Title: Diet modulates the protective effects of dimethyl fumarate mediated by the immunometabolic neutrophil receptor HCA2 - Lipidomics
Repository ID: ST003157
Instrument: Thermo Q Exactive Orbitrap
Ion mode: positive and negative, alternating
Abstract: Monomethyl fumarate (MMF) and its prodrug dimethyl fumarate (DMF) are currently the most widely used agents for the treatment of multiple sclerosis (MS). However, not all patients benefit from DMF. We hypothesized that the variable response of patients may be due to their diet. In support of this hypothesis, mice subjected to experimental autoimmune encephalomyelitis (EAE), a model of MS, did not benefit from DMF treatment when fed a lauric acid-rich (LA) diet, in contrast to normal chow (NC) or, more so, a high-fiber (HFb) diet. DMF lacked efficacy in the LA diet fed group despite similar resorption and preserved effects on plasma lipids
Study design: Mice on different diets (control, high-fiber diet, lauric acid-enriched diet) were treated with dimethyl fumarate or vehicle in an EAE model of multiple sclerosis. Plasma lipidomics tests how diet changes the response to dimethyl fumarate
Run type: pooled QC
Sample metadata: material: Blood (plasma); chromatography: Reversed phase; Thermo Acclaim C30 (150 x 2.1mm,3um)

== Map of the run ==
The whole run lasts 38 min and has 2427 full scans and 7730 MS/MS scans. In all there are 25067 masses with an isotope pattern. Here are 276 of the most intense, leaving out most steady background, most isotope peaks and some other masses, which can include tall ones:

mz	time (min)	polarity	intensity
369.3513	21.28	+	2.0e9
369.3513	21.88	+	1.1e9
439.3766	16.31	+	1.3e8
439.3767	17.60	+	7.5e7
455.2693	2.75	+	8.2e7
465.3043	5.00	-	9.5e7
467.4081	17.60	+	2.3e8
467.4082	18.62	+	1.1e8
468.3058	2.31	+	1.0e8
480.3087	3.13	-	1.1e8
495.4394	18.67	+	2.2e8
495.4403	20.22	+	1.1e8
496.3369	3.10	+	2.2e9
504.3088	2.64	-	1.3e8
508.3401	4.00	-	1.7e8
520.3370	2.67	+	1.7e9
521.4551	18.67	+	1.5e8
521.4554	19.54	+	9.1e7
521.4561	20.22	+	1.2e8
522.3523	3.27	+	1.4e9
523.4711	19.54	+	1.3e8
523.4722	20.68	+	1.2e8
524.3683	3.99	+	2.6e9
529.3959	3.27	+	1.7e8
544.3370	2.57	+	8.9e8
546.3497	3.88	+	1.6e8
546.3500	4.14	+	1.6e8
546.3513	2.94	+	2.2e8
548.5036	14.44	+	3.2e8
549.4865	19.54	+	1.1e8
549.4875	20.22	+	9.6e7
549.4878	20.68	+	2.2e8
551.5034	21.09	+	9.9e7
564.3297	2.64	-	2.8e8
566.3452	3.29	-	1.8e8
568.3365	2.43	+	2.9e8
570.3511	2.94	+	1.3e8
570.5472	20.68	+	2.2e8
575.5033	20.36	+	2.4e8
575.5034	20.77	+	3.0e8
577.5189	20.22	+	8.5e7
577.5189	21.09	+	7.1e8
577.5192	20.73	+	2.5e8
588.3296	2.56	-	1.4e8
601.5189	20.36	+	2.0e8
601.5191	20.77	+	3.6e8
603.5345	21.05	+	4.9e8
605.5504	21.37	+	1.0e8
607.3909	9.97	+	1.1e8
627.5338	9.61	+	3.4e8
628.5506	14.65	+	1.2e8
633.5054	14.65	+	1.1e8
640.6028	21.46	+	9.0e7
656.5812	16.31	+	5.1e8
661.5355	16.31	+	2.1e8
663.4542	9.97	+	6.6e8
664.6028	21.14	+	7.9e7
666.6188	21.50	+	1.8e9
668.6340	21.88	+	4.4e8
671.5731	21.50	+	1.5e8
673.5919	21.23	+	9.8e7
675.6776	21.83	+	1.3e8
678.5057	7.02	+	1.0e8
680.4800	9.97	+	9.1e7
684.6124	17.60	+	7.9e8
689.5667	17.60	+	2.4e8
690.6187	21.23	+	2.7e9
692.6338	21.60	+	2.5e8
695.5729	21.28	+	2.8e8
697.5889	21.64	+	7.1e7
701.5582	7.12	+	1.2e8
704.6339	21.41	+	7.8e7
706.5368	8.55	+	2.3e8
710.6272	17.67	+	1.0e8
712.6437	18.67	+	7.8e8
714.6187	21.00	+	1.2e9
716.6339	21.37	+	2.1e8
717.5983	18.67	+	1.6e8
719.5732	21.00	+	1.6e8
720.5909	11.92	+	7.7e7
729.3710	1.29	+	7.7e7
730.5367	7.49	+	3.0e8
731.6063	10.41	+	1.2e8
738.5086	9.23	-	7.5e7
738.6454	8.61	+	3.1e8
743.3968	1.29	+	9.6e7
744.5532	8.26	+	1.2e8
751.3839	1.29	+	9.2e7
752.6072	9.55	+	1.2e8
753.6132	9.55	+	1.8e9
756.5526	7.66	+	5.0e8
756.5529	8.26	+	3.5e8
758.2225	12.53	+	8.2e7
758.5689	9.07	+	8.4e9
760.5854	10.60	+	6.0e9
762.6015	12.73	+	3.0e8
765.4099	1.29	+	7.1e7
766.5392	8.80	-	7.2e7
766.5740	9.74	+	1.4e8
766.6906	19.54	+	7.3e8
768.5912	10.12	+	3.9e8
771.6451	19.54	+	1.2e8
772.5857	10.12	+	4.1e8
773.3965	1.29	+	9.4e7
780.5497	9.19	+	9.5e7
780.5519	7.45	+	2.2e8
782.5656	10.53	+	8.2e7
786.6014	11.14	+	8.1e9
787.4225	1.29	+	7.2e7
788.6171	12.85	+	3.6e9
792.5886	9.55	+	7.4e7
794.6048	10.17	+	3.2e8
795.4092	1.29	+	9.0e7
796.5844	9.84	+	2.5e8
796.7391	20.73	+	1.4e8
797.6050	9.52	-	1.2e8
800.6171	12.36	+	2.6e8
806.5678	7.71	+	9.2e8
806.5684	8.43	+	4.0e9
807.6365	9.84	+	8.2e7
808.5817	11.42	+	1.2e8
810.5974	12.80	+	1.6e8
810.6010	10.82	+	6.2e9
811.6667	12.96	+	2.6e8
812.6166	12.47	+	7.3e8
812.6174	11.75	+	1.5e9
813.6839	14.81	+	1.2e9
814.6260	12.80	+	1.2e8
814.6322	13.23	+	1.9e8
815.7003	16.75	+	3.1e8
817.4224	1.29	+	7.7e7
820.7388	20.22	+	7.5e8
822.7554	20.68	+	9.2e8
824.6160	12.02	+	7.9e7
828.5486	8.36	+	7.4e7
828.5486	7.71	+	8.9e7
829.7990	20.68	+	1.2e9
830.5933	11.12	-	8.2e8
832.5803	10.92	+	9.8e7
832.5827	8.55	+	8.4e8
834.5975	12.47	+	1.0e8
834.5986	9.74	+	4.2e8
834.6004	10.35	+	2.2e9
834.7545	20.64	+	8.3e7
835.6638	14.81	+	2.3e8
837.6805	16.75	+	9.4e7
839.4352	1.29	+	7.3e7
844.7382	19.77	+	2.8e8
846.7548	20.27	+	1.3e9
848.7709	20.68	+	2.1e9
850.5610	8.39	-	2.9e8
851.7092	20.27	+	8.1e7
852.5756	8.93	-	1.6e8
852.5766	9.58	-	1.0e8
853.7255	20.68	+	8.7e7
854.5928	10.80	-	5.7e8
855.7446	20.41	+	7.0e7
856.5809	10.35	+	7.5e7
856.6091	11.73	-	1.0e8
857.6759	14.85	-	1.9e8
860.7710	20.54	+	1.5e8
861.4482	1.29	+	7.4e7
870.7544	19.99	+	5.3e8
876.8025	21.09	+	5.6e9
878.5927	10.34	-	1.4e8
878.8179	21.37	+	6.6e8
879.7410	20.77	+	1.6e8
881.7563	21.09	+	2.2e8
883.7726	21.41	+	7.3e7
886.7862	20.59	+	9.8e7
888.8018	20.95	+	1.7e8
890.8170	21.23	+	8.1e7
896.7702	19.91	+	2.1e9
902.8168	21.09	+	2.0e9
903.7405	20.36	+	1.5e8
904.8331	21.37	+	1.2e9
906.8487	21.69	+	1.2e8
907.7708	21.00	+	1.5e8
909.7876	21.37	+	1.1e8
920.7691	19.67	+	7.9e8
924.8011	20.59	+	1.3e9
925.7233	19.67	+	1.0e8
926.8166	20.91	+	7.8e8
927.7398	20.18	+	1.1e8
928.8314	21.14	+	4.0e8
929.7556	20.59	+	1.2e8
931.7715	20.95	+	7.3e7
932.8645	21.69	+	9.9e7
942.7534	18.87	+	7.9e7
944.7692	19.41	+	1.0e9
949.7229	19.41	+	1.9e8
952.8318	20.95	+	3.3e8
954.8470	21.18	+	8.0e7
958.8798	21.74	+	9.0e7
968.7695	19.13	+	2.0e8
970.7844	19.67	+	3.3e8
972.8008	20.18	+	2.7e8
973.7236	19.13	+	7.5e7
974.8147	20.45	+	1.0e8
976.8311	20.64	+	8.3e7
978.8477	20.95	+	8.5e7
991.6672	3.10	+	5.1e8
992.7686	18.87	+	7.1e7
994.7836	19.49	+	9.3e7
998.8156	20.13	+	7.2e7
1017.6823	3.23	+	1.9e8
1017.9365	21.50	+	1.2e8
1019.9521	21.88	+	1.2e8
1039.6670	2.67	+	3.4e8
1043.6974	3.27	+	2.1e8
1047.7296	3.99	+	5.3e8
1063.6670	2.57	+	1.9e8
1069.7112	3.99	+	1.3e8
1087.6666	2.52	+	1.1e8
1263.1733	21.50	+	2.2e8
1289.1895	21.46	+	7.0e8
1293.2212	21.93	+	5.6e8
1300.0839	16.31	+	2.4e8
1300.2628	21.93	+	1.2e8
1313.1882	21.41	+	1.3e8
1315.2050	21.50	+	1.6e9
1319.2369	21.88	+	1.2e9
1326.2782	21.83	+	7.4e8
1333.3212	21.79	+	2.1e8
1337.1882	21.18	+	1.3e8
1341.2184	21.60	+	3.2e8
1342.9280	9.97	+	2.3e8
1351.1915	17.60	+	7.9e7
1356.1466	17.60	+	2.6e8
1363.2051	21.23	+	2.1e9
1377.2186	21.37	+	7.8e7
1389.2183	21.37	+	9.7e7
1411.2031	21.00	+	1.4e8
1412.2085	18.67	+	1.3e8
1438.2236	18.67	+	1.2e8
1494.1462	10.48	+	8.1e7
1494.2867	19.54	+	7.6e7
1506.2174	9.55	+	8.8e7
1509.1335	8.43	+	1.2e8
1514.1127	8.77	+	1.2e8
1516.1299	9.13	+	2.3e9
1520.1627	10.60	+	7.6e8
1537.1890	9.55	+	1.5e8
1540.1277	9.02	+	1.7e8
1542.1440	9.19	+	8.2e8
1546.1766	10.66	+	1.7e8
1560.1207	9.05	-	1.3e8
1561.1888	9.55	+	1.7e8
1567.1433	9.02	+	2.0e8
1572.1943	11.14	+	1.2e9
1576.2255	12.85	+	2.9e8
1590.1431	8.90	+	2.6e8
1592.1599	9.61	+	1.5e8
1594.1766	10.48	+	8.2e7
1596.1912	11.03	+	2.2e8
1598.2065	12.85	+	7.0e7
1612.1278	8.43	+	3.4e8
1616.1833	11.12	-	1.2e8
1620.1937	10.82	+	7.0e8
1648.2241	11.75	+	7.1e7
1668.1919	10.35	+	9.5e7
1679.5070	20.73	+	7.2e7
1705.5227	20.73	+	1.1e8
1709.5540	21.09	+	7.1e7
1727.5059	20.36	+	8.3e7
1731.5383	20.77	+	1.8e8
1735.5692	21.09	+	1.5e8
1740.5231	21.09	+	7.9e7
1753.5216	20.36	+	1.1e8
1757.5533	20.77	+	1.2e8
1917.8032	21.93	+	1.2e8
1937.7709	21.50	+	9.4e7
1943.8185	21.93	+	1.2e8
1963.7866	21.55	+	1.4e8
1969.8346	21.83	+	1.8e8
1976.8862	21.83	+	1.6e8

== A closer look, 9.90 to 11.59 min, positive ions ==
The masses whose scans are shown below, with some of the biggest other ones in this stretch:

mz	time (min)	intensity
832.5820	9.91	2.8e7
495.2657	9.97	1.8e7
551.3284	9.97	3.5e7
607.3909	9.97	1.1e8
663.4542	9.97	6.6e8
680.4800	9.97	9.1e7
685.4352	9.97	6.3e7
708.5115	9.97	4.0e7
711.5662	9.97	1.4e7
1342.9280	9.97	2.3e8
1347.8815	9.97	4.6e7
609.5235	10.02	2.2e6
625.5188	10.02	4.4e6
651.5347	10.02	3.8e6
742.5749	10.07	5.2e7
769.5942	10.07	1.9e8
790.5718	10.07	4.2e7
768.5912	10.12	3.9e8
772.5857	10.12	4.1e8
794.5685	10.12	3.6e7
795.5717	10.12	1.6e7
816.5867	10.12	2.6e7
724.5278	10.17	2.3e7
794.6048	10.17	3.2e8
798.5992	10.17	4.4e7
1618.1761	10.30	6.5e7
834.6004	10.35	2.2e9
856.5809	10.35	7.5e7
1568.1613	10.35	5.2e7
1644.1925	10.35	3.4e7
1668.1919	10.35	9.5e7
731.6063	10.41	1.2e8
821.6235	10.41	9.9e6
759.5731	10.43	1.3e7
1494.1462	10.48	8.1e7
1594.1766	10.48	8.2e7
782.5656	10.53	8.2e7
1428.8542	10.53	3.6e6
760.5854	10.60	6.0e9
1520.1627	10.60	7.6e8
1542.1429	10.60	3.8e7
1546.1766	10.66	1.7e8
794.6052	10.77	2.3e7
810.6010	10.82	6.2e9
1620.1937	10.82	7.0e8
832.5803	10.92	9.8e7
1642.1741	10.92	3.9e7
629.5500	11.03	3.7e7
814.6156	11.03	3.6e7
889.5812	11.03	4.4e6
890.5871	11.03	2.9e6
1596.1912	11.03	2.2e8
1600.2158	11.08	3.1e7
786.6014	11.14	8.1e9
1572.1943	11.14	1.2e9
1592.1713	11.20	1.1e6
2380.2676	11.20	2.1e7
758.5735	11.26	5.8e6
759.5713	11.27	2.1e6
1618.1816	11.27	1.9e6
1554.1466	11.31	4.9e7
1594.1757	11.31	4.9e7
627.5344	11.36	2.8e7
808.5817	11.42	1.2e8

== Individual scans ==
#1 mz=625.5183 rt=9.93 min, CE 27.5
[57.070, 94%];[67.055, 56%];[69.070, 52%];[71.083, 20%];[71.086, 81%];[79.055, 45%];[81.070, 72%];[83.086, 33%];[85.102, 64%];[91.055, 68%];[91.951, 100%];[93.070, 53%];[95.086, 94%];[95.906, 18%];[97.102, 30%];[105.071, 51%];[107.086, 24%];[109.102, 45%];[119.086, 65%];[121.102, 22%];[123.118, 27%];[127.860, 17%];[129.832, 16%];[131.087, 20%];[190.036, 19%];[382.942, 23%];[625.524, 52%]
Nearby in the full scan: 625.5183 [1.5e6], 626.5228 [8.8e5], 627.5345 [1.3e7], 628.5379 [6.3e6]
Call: Composition C39H70NaO4+; not identified further. Another ion of the same compound would help confirm this.
Peak assignments:
- 625.524 C39H70NaO4+ (precursor)
- 131.087 C10H11+
- 123.118 C9H15+
- 121.102 C9H13+
- 119.086 C9H11+
- 109.102 C8H13+
- 107.086 C8H11+
- 105.071 C8H9+
- 97.102 C7H13+
- 95.086 C7H11+
- 93.070 C7H9+
- 91.055 C7H7+
- 85.102 C6H13+
- 83.086 C6H11+
- 81.070 C6H9+
- 79.055 C6H7+
- 71.086 C5H11+
- 69.070 C5H9+
- 67.055 C5H7+
- 57.070 C4H9+

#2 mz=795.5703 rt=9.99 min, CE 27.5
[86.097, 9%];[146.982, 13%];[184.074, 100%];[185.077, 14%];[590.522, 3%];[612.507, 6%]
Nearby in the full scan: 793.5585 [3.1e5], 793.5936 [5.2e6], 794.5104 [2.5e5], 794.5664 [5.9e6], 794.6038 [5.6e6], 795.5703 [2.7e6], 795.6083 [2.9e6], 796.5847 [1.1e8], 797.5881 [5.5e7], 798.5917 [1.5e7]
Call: Tentative composition C45H81NO8P+. The spectrum may be mixed.

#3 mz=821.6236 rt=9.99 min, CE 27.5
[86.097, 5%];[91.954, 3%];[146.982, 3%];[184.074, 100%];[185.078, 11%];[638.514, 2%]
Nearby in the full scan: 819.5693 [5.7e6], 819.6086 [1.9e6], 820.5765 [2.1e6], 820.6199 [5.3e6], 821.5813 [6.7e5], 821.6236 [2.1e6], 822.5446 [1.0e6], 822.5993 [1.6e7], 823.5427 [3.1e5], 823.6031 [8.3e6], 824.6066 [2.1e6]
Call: Probably PC O-40:6, C48H86NO7P, as [M+H]+. What was isolated is the M+1 isotope of that ion.

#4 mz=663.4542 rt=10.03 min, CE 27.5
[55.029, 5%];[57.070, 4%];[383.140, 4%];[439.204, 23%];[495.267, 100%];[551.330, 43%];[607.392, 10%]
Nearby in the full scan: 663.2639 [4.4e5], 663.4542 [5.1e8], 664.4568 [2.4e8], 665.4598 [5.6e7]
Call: Neutral formula C42H63O4P ([M+H]+); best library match Tris(2,4-di-tert-butylphenyl)phosphate, SMILES CC(C)(C)c1ccc(OP(=O)(Oc2ccc(C(C)(C)C)cc2C(C)(C)C)Oc2ccc(C(C)(C)C)cc2C(C)(C)C)c(C(C)(C)C)c1.
Peak assignments:
- 607.392 C38H56O4P+
- 551.330 C34H48O4P+
- 495.267 C30H40O4P+
- 439.204 C26H32O4P+
- 383.140 C22H24O4P+

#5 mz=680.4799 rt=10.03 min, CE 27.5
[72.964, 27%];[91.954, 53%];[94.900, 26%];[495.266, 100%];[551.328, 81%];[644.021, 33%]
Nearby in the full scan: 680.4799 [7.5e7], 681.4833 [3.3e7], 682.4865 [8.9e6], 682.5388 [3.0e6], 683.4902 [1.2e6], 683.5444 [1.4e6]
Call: Comes out with scan 4, and together they fit one molecule, C42H63O4P, as [M+H]+ there and [M+NH4]+ here. [M+NH4]+ of C42H63O4P, probably Tris(2,4-di-tert-butylphenyl)phosphate, CC(C)(C)c1ccc(OP(=O)(Oc2ccc(C(C)(C)C)cc2C(C)(C)C)Oc2ccc(C(C)(C)C)cc2C(C)(C)C)c(C(C)(C)C)c1. Another ion of the same compound would help confirm this.
Peak assignments:
- 551.328 C34H48O4P+
- 495.266 C30H40O4P+

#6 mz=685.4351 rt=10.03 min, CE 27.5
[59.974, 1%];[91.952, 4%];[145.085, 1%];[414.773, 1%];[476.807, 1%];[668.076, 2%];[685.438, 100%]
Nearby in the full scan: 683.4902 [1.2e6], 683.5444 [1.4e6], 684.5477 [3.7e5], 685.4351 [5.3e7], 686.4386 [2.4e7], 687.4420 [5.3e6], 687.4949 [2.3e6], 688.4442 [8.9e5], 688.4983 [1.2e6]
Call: Comes out with scan 4, and together they fit one molecule, C42H63O4P, as [M+H]+ there and [M+Na]+ here. That would make the ion C42H63NaO4P+.

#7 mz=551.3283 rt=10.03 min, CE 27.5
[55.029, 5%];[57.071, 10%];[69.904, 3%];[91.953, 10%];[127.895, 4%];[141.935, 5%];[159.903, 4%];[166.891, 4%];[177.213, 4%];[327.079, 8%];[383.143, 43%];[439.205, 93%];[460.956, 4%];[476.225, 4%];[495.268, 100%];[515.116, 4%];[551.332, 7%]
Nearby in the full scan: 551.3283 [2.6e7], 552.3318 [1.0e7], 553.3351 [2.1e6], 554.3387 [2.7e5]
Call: Elutes with scan 4, whose fragments include this mass, so it may be a piece broken off in the ion source. From this scan alone: Tentatively bis(2,4-ditert-butylphenyl) phenyl phosphate, CC(C)(C)c1ccc(OP(=O)(Oc2ccccc2)Oc2ccc(C(C)(C)C)cc2C(C)(C)C)c(C(C)(C)C)c1 (C34H47O4P, [M+H]+). Class: Organic phosphoric acids and derivatives.
Peak assignments:
- 551.332 C34H48O4P+ (precursor)
- 495.268 C30H40O4P+
- 439.205 C26H32O4P+
- 383.143 C22H24O4P+
- 327.079 C18H16O4P+
- 57.071 C4H9+
Chance of each structure for C34H47O4P [M+H]+:
- bis(2,4-ditert-butylphenyl) phenyl phosphate, CC(C)(C)c1ccc(OP(=O)(Oc2ccccc2)Oc2ccc(C(C)(C)C)cc2C(C)(C)C)c(C(C)(C)C)c1: 53%
- none of these: 47%

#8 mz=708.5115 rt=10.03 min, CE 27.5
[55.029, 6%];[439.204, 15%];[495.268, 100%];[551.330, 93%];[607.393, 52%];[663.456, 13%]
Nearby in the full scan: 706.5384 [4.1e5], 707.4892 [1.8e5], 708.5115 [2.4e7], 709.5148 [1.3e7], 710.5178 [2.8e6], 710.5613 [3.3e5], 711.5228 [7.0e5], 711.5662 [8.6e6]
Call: Precursor loses C2H7N to 663.456. Small ions: 55.029 C2H3N2+.

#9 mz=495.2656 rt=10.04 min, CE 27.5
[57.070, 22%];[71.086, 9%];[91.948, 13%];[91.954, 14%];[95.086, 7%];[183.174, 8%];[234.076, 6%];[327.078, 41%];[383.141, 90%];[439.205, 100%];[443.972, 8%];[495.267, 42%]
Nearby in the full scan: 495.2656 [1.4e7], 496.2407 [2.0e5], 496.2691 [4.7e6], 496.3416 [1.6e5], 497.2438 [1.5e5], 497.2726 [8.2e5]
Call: Comes out with scan 4, which has this ion among its fragments, so it may be a piece formed before the scan. Going by this scan only: Ion C30H40O4P+, likely [M+H]+ of C30H39O4P; structure open.
Peak assignments:
- 495.267 C30H40O4P+ (precursor)
- 439.205 C26H32O4P+
- 383.141 C22H24O4P+
- 327.078 C18H16O4P+
- 183.174 C12H23O+
- 95.086 C7H11+
- 71.086 C5H11+
- 57.070 C4H9+
Chance of each structure for C30H39O4P [M+H]+:
- tris(4-tert-butylphenyl) phosphate, CC(C)(C)c1ccc(OP(=O)(Oc2ccc(C(C)(C)C)cc2)Oc2ccc(C(C)(C)C)cc2)cc1: 23%
- Tris(tert-butylphenyl) phosphate, CC(C)(C)c1ccccc1OP(=O)(Oc1ccccc1C(C)(C)C)Oc1ccccc1C(C)(C)C: 8%
- none of these: 69%

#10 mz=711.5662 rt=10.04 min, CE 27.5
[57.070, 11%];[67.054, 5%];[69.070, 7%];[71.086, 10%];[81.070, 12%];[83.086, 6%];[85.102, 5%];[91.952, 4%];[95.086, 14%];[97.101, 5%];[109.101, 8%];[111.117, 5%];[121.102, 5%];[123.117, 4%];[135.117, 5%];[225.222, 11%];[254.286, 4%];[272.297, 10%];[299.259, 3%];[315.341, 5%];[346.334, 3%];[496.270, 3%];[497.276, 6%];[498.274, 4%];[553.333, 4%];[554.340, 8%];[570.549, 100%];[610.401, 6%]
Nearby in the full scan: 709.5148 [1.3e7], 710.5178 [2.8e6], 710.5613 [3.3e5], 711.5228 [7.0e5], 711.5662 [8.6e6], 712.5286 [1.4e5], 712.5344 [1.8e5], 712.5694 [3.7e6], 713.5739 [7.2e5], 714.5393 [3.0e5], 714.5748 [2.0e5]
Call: Precursor loses C2H8NO4P to 570.549. Small ions: 135.117 C10H15+, 109.101 C8H13+, 95.086 C7H11+, 85.102 C6H13+, 83.086 C6H11+, 81.070 C6H9+, 71.086 C5H11+, 69.070 C5H9+, 57.070 C4H9+.

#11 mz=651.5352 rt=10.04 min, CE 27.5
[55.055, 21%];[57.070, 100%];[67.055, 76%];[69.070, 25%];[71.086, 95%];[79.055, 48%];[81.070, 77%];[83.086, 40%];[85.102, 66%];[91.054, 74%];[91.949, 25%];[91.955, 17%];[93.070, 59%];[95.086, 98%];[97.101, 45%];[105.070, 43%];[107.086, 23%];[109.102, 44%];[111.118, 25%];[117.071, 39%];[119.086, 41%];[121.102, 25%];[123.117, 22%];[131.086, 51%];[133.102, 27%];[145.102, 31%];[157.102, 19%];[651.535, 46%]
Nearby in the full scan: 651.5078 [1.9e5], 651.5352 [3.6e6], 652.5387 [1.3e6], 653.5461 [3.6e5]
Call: Tentative composition C43H71O4+.
Peak assignments:
- 651.535 C43H71O4+ (precursor)
- 157.102 C12H13+
- 145.102 C11H13+
- 133.102 C10H13+
- 131.086 C10H11+
- 123.117 C9H15+
- 121.102 C9H13+
- 119.086 C9H11+
- 117.071 C9H9+
- 111.118 C8H15+
- 109.102 C8H13+
- 107.086 C8H11+
- 105.070 C8H9+
- 97.101 C7H13+
- 95.086 C7H11+
- 93.070 C7H9+
- 91.054 C7H7+
- 85.102 C6H13+
- 83.086 C6H11+
- 81.070 C6H9+
- 79.055 C6H7+
- 71.086 C5H11+
- 69.070 C5H9+
- 67.055 C5H7+
- 57.070 C4H9+
- 55.055 C4H7+

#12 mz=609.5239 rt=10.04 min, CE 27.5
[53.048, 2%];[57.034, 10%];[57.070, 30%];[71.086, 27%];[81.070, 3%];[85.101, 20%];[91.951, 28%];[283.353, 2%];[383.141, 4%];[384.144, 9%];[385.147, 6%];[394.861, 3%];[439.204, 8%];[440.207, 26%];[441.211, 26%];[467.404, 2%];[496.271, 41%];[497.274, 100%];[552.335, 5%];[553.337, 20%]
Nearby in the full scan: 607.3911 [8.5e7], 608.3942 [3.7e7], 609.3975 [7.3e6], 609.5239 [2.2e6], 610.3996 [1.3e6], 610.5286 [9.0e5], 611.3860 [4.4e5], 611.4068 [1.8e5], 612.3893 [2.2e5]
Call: Tentative composition C41H69O3+. Another ion of the same compound would help confirm this. Much of the strong signal is not assigned to this ion. The spectrum may be mixed.

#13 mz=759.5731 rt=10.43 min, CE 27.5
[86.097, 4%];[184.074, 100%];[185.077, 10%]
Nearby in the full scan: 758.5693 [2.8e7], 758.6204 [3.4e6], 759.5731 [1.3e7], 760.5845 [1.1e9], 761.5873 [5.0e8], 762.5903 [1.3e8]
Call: Tentatively the lipid PC 34:2 (C42H80NO8P, [M+H]+). What was isolated is the M+1 isotope of that ion.

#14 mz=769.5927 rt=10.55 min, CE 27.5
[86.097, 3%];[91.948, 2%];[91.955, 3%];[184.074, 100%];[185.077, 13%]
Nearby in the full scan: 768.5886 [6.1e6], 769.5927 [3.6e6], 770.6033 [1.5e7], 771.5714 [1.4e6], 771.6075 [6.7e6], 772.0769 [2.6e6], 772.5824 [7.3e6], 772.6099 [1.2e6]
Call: Probably PC O-36:4, C44H82NO7P, as [M+H]+. What was isolated is the M+1 isotope of that ion.

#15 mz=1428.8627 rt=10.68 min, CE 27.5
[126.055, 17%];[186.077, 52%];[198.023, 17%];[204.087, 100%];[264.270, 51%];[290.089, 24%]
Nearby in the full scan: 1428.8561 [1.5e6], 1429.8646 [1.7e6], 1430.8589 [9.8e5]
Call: [M+H]+ of C69H125N3O27; a weak lead is CCCCCCCCCCCCCC=CC(O)C(COC1OC(CO)C(OC2OC(CO)C(OC3OC(CO)C(O)C(O)C3NC(C)=O)C(OC3(C(=O)O)CC(O)C(NC(=O)CO)C(C(O)C(O)CO)O3)C2O)C(O)C1O)NC(=O)CCCCCCCCCCCCCCCCCCC or something close to it. Class: Sphingolipids.
Peak assignments:
- 290.089 C11H16NO8+
- 264.270 C18H34N+
- 204.087 C8H14NO5+
- 186.077 C8H12NO4+
- 126.055 C6H8NO2+
Chance of each structure for C69H125N3O27 [M+H]+:
- CCCCCCCCCCCCCC=CC(O)C(COC1OC(CO)C(OC2OC(CO)C(OC3OC(CO)C(O)C(O)C3NC(C)=O)C(OC3(C(=O)O)CC(O)C(NC(=O)CO)C(C(O)C(O)CO)O3)C2O)C(O)C1O)NC(=O)CCCCCCCCCCCCCCCCCCC: 41%
- none of these: 59%

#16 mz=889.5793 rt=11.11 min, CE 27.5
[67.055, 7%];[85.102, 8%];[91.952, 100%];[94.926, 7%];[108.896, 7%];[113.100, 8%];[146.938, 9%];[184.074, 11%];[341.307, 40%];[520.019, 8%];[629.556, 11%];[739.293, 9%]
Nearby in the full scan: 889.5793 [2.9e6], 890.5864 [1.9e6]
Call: Small ions: 85.102 C6H13+, 67.055 C5H7+.

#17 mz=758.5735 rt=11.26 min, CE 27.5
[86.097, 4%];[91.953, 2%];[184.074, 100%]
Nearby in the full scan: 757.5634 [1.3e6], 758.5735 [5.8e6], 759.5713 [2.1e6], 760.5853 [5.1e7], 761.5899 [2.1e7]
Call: Ion C42H81NO8P+, likely [M+H]+ of C42H80NO8P; structure open. Class: Glycerophospholipids.
Peak assignments:
- 184.074 C5H15NO4P+

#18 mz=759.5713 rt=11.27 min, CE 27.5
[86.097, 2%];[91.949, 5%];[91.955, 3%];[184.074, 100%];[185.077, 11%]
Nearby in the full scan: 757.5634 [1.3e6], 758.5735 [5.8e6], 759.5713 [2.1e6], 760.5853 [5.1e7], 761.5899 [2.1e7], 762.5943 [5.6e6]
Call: Lipid PC 34:2 (C42H80NO8P, [M+H]+); chains and positions are not fixed. What was isolated is the M+1 isotope of that ion.

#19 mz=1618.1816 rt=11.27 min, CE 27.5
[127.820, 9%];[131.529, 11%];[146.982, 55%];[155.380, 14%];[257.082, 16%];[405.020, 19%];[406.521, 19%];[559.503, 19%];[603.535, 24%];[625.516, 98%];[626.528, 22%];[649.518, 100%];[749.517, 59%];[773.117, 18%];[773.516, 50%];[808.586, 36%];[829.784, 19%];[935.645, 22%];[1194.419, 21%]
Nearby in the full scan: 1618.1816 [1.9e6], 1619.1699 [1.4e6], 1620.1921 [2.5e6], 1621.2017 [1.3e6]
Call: Tentative composition C90H168N2NaO16P2+. Another ion of the same compound would help confirm this. Much of the strong signal is not assigned to this ion.

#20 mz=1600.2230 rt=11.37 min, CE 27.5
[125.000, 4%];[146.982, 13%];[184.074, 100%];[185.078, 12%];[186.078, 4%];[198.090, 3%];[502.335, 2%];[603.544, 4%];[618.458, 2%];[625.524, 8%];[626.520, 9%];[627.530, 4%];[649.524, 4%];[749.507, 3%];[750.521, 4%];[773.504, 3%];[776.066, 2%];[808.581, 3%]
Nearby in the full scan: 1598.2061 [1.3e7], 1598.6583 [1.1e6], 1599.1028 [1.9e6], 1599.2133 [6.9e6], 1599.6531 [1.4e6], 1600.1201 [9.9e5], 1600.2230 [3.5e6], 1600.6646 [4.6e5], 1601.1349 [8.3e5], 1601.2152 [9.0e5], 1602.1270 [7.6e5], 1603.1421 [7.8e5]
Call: Tentative composition C90H173N2O16P2+.
Peak assignments:
- 184.074 C5H15NO4P+

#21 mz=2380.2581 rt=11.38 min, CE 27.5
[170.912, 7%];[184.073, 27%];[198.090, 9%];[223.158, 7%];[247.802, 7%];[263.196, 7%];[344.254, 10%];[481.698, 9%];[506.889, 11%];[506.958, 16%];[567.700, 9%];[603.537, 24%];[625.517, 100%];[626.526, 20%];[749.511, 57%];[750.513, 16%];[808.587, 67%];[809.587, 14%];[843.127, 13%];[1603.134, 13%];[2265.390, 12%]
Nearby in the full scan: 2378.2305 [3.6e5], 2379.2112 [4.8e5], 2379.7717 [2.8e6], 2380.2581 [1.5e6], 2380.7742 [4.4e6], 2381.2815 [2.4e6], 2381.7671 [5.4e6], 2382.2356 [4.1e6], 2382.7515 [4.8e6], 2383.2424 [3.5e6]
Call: Likely multiply charged ion. Another ion of the same compound would help confirm this. The spectrum may be mixed.

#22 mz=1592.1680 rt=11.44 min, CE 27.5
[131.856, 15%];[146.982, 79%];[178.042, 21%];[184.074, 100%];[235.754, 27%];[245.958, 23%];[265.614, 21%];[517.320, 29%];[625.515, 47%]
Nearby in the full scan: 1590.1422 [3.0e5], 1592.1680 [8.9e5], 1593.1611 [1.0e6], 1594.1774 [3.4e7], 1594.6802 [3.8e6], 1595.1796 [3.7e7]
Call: Tentative composition C90H165N2O16P2+.
Peak assignments:
- 245.958 C3H6NO8P2+
- 184.074 C5H15NO4P+

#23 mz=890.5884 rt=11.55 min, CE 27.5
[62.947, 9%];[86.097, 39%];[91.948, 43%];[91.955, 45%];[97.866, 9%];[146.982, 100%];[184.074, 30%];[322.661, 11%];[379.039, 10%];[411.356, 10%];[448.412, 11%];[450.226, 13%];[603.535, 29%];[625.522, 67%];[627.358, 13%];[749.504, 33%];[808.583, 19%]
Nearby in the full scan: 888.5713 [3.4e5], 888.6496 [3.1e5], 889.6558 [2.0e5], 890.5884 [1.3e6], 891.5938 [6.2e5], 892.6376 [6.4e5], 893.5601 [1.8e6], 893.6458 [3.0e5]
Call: Tentative composition C48H86NNaO10P+. Another ion of the same compound would help confirm this.
Peak assignments:
- 146.982 C2H5NaO4P+
- 86.097 C5H12N+

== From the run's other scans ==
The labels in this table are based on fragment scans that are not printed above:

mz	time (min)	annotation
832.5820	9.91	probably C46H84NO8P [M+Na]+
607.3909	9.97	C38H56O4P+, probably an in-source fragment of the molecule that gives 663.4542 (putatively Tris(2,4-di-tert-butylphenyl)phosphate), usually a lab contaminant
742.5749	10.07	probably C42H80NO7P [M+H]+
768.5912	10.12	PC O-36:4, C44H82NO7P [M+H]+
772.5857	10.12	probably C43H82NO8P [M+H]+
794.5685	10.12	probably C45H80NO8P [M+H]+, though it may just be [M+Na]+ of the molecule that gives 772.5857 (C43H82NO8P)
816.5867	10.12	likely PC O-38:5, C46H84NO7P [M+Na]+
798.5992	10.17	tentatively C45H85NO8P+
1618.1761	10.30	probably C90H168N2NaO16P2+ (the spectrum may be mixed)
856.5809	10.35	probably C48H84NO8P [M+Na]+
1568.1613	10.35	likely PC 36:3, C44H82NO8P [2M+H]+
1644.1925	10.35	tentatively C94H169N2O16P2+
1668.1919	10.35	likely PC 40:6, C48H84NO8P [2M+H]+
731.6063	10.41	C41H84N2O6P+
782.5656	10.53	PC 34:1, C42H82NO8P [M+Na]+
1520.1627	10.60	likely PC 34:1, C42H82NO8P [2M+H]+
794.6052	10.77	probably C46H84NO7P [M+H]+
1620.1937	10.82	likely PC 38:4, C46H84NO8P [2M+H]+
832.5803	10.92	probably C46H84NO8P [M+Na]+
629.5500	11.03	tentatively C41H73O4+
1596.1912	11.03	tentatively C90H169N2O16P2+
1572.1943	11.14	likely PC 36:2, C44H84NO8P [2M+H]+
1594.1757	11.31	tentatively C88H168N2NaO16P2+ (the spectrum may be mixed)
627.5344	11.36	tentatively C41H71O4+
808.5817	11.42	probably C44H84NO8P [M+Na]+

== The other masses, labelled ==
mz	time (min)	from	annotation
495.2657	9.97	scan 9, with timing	C30H40O4P+, probably an in-source fragment of the molecule that gives 663.4542 (putatively Tris(2,4-di-tert-butylphenyl)phosphate), usually a lab contaminant
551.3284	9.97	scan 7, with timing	tentatively bis(2,4-ditert-butylphenyl) phenyl phosphate, C34H47O4P [M+H]+, usually a lab contaminant, though it may just be an in-source fragment of the molecule that gives 663.4542 (putatively Tris(2,4-di-tert-butylphenyl)phosphate), usually a lab contaminant
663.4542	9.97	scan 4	putatively Tris(2,4-di-tert-butylphenyl)phosphate, C42H63O4P [M+H]+, usually a lab contaminant
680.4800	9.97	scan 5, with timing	probably [M+NH4]+ of the molecule that gives 663.4542 (putatively Tris(2,4-di-tert-butylphenyl)phosphate), usually a lab contaminant
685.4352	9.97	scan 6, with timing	probably [M+Na]+ of the molecule that gives 663.4542 (putatively Tris(2,4-di-tert-butylphenyl)phosphate), usually a lab contaminant
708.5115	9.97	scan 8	unassigned
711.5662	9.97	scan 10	unassigned
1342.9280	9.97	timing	probably [2M+NH4]+ of the molecule that gives 663.4542 (putatively Tris(2,4-di-tert-butylphenyl)phosphate), usually a lab contaminant
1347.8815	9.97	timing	probably [2M+Na]+ of the molecule that gives 663.4542 (putatively Tris(2,4-di-tert-butylphenyl)phosphate), usually a lab contaminant
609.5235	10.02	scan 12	tentatively C41H69O3+ (the spectrum may be mixed)
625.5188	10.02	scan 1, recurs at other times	probably C39H70NaO4+ (perhaps background, or a peak's tail)
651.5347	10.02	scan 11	tentatively C43H71O4+
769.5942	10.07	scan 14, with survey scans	probably an isotope peak of 768.5912
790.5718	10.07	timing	probably [M+Na]+ of the molecule that gives 768.5912 (PC O-36:4)
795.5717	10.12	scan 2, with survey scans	probably an isotope peak of 794.5685
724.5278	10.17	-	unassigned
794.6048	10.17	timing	probably [M+H]+ of the molecule that gives 816.5867 (likely PC O-38:5)
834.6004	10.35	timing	probably [M+H]+ of the molecule that gives 1668.1919 (likely PC 40:6)
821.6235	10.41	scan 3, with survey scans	probably an isotope peak of 820.6201
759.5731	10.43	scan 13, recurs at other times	perhaps an isotope peak of C42H81NO8P+ (perhaps background, or a peak's tail)
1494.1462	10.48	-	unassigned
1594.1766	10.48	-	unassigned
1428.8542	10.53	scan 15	tentatively CCCCCCCCCCCCCC=CC(O)C(COC1OC(CO)C(OC2OC(CO)C(OC3OC(CO)C(O)C(O)C3NC(C)=O)C(OC3(C(=O)O)CC(O)C(NC(=O)CO)C(C(O)C(O)CO)O3)C2O)C(O)C1O)NC(=O)CCCCCCCCCCCCCCCCCCC or an isomer, C69H125N3O27 [M+H]+
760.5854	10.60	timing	probably [M+H]+ of the molecule that gives 782.5656 (PC 34:1)
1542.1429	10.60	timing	probably [2M+Na]+ of the molecule that gives 782.5656 (PC 34:1)
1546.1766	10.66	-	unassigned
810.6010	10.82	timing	probably [M+H]+ of the molecule that gives 1620.1937 (likely PC 38:4)
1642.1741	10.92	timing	probably [2M+Na]+ of the molecule that gives 832.5803 (C46H84NO8P)
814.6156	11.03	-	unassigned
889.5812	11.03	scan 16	unassigned
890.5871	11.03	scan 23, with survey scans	probably an isotope peak of 889.5812, and not the ion that its scan alone suggests
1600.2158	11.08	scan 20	tentatively C90H173N2O16P2+
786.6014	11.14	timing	probably [M+H]+ of the molecule that gives 1572.1943 (likely PC 36:2)
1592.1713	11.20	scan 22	tentatively C90H165N2O16P2+
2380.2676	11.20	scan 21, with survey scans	probably an isotope peak of 2379.7710
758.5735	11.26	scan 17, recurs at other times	probably C42H80NO8P [M+H]+ (perhaps background, or a peak's tail)
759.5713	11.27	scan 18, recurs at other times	perhaps an isotope peak of C42H81NO8P+ (perhaps background, or a peak's tail)
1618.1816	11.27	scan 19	tentatively C90H168N2NaO16P2+ (the spectrum may be mixed)
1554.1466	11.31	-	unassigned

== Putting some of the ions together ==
- At 9.97 min, 7 masses probably come from one molecule, putatively Tris(2,4-di-tert-butylphenyl)phosphate (C42H63O4P), usually a lab contaminant: 663.4542 [M+H]+, 685.4352 [M+Na]+, 680.4800 [M+NH4]+, 1347.8815 [2M+Na]+, 1342.9280 [2M+NH4]+, 495.2657 fragment and 607.3909 fragment.
- At 10.12 min, 2 masses probably come from one molecule, PC O-36:4 (C44H82NO7P): 768.5912 [M+H]+ and 790.5718 [M+Na]+.
- At 10.12 min, 2 masses probably come from one molecule, likely PC O-38:5 (C46H84NO7P): 816.5867 [M+Na]+ and 794.6048 [M+H]+.
- At 10.35 min, 2 masses probably come from one molecule, likely PC 40:6 (C48H84NO8P): 1668.1919 [2M+H]+ and 834.6004 [M+H]+.
- At 10.53 min, 3 masses probably come from one molecule, PC 34:1 (C42H82NO8P): 782.5656 [M+Na]+, 760.5854 [M+H]+ and 1542.1429 [2M+Na]+.
- At 10.82 min, 2 masses probably come from one molecule, likely PC 38:4 (C46H84NO8P): 1620.1937 [2M+H]+ and 810.6010 [M+H]+.
- At 10.92 min, 2 masses probably come from one molecule, C46H84NO8P: 832.5803 [M+Na]+ and 1642.1741 [2M+Na]+.
- At 11.14 min, 2 masses probably come from one molecule, likely PC 36:2 (C44H84NO8P): 1572.1943 [2M+H]+ and 786.6014 [M+H]+.